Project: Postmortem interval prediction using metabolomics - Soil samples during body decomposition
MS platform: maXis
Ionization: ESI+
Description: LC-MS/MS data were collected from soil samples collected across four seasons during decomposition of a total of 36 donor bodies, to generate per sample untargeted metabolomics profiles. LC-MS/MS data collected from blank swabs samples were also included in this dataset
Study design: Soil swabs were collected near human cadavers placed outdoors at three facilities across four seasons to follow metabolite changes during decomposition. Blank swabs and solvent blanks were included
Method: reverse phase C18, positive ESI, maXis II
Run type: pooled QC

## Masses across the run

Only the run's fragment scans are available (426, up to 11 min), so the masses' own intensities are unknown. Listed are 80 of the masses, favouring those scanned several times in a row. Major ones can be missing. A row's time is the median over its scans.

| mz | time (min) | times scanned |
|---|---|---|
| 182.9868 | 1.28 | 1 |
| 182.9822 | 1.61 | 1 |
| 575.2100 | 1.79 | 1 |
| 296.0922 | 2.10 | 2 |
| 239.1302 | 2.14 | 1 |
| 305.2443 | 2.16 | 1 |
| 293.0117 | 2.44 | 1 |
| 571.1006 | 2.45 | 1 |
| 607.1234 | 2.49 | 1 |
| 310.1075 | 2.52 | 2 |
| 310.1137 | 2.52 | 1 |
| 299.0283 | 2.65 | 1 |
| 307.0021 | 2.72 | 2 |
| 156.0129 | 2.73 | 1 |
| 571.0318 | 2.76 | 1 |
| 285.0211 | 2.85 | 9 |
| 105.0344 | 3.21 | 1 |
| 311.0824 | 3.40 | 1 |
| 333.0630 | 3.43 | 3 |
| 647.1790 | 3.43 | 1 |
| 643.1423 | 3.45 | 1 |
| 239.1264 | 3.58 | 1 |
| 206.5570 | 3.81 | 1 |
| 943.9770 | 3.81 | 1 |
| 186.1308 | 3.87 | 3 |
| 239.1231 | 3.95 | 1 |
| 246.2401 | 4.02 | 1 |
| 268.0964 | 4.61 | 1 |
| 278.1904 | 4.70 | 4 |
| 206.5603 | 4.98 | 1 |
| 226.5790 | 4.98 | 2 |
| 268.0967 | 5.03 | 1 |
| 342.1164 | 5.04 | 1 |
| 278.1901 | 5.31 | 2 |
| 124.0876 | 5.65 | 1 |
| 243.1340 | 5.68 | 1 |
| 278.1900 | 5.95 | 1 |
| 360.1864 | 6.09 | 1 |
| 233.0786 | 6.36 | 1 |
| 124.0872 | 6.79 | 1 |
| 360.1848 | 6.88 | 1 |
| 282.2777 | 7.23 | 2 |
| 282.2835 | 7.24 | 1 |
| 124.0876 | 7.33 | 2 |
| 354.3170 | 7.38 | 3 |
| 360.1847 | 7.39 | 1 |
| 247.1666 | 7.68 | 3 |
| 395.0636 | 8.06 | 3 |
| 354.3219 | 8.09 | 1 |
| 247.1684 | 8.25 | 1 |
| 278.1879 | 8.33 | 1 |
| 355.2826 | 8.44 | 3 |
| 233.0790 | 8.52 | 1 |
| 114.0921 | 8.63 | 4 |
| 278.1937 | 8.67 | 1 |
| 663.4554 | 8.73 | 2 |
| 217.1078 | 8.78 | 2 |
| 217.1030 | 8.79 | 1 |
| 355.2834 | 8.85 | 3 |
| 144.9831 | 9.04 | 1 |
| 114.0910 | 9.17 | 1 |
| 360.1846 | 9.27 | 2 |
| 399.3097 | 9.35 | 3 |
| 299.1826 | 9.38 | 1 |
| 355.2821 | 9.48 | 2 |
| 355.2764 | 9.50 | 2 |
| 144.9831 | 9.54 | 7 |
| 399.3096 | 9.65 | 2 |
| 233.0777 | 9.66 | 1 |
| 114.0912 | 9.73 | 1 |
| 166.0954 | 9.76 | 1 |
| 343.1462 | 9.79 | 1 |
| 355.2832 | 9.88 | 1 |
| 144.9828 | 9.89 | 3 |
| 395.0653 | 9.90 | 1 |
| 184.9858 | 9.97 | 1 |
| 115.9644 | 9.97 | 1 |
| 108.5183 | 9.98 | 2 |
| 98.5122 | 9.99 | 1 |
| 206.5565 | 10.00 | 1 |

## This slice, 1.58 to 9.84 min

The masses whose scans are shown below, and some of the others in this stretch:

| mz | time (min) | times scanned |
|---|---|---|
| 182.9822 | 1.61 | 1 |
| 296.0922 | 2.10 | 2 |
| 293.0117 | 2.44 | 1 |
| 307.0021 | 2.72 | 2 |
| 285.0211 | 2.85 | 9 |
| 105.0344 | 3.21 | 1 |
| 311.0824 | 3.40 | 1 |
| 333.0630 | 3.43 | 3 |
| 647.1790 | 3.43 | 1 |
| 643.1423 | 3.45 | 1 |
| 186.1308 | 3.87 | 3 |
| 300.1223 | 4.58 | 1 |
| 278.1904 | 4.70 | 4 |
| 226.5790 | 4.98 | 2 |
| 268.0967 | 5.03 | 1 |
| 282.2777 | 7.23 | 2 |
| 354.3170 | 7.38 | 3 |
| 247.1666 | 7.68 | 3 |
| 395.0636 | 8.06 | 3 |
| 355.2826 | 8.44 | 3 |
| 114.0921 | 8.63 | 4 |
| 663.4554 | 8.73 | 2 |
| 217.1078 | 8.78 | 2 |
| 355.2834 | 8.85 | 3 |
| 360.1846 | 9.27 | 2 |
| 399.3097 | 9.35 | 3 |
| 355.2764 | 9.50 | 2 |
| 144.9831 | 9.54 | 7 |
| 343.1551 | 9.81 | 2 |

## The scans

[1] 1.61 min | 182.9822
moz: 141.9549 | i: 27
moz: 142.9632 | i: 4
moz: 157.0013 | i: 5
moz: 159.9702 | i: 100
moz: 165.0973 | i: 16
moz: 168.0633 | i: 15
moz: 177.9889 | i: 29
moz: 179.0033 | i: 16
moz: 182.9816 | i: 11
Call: Reads as inorganic or metal-containing ion. This scan alone may not settle the call.

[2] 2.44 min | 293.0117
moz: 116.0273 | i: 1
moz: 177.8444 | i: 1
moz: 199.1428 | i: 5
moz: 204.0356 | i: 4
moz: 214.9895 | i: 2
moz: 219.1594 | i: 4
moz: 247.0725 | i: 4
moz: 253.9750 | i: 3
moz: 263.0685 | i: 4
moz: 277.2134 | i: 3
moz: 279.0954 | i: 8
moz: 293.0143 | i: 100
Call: Composition C9H10N4NaO2S2+; not identified further. Another ion of the same compound would help confirm this.

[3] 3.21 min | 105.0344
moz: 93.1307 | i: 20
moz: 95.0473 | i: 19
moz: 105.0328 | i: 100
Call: Ion formula probably C7H5O+. Possibly formed in the source.

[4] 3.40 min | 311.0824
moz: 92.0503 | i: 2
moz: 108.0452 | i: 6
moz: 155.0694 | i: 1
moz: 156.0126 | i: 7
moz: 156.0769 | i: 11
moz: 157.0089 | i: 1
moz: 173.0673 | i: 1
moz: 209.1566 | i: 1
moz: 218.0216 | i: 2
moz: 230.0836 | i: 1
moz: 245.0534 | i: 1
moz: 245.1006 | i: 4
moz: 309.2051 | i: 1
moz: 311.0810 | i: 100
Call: Tentative: Sulfadimethoxine (C12H14N4O4S, [M+H]+), COc1cc(NS(=O)(=O)c2ccc(N)cc2)nc(OC)n1, or a close isomer.
Peak formulas, by exact mass: m/z 311.0810 C12H15N4O4S+ (precursor); m/z 245.1006 C12H13N4O2+ (H2O2S lost); m/z 156.0769 C6H10N3O2+; m/z 156.0126 C6H6NO2S+; m/z 155.0694 C8H11O3+; m/z 108.0452 C6H6NO+; m/z 92.0503 C6H6N+

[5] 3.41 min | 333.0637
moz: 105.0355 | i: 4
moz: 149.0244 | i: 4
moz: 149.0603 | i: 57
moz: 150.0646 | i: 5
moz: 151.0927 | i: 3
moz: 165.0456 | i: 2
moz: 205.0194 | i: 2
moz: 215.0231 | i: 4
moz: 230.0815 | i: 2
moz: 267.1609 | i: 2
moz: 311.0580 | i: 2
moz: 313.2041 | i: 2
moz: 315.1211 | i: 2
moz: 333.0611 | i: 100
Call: Appears at about the same time as scan 4, and together they fit one molecule, C12H14N4O4S, as [M+H]+ there and [M+Na]+ here. [M+Na]+ of C12H14N4O4S, probably Sulfadimethoxine, COc1cc(NS(=O)(=O)c2ccc(N)cc2)nc(OC)n1. Likely class: Benzene and substituted derivatives. Another ion of the same compound would help confirm this.
Peak formulas, by exact mass: m/z 333.0611 C12H14N4NaO4S+ (precursor); m/z 149.0603 C9H9O2+; m/z 149.0244 C8H5O3+

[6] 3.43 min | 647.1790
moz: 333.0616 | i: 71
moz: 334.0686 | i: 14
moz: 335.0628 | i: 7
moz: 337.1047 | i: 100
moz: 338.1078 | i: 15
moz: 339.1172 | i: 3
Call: Ranked ion formulas (unconfirmed): C27H35O18+ 0.49.

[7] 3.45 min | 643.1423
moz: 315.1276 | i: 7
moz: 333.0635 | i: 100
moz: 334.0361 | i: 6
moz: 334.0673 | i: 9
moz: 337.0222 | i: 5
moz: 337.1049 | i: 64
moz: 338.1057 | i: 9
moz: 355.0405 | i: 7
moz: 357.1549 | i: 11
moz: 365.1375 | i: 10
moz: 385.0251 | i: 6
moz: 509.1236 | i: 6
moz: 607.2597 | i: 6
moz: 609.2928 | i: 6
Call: Appears at about the same time as scan 4, and the two masses fit one molecule, C12H14N4O4S, as [M+H]+ there and [2M+Na]+ here. Tentatively Sulfadimethoxine, COc1cc(NS(=O)(=O)c2ccc(N)cc2)nc(OC)n1 (C12H14N4O4S, [2M+Na]+). Another ion of the same compound would help confirm this.

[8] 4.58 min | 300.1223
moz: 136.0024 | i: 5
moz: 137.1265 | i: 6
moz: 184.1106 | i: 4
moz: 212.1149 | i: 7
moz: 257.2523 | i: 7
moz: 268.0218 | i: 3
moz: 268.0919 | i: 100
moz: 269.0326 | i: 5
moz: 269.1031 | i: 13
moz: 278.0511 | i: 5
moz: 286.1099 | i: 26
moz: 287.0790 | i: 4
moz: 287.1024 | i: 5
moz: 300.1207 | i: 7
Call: Composition C17H18NO4+; not identified further. This scan alone may not settle the call. Much of the strong signal is not assigned to this ion.

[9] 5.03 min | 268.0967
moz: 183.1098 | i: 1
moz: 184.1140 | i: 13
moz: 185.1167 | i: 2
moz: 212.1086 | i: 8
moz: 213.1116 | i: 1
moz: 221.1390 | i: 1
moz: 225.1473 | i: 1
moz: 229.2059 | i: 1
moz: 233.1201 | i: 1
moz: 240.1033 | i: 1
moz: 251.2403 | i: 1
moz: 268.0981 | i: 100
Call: Composition C16H14NO3+; not identified further. This scan alone may not settle the call.
Peak formulas, by exact mass: m/z 268.0981 C16H14NO3+ (precursor); m/z 240.1033 C15H14NO2+ (CO lost); m/z 212.1086 C14H14NO+ (C2O2 lost); m/z 184.1140 C13H14N+ (C3O3 lost)

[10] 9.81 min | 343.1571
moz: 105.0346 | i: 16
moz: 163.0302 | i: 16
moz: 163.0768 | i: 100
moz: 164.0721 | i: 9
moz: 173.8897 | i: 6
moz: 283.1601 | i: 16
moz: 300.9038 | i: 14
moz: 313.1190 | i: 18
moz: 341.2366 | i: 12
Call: [M+H]+ of C20H22O5, probably Di(propylene glycol) dibenzoate, CC(COCC(C)OC(=O)c1ccccc1)OC(=O)c1ccccc1. This scan alone may not settle the call.
Peak formulas, by exact mass: m/z 163.0768 C10H11O2+; m/z 105.0346 C7H5O+ benzoyl
Possible structures for C20H22O5 [M+H]+ (probability): Di(propylene glycol) dibenzoate, CC(COCC(C)OC(=O)c1ccccc1)OC(=O)c1ccccc1, p=0.70; 3-(3-benzoyloxypropoxy)propyl benzoate, O=C(OCCCOCCCOC(=O)c1ccccc1)c1ccccc1, p=0.09; 2-(2-benzoyloxypropoxy)propyl benzoate, CC(COC(=O)c1ccccc1)OCC(C)OC(=O)c1ccccc1, p=0.07; none of these, p=0.14

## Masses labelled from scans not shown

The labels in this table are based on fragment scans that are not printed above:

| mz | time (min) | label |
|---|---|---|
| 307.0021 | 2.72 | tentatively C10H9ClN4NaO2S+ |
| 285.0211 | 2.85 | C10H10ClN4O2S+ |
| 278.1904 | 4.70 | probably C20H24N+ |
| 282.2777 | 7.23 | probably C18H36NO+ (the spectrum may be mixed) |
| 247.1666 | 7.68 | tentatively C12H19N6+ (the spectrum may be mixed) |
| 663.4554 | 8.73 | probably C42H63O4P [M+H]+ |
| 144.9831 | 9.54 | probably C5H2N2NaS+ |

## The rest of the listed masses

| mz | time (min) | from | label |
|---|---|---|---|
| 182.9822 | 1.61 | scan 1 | probably an inorganic or metal-containing ion |
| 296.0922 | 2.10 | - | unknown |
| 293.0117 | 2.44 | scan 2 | probably C9H10N4NaO2S2+ |
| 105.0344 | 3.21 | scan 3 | tentatively C7H5O+ |
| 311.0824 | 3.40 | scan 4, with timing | probably [M+H]+ of the molecule that gives 333.0630 (likely Sulfadimethoxine), often an added standard |
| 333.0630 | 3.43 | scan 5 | likely Sulfadimethoxine, C12H14N4O4S [M+Na]+, often an added standard |
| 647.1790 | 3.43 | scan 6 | unknown |
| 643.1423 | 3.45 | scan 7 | tentatively Sulfadimethoxine, C12H14N4O4S [2M+Na]+, often an added standard |
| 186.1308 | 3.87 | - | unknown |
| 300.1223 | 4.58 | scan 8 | probably C17H18NO4+ (the spectrum may be mixed) |
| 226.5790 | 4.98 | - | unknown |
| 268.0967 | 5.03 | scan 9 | probably C16H14NO3+ |
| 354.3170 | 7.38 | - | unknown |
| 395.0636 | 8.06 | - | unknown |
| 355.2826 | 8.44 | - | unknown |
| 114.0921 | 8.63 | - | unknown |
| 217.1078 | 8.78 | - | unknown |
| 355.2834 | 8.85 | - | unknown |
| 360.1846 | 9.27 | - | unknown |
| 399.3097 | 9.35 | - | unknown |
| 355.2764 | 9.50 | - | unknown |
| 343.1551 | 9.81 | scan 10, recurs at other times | likely Di(propylene glycol) dibenzoate, C20H22O5 [M+H]+, usually a lab contaminant (perhaps background, or a peak's tail) |

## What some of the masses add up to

- At 3.43 min, 2 masses probably come from one molecule, likely Sulfadimethoxine (C12H14N4O4S), often an added standard: 333.0630 [M+Na]+ and 311.0824 [M+H]+.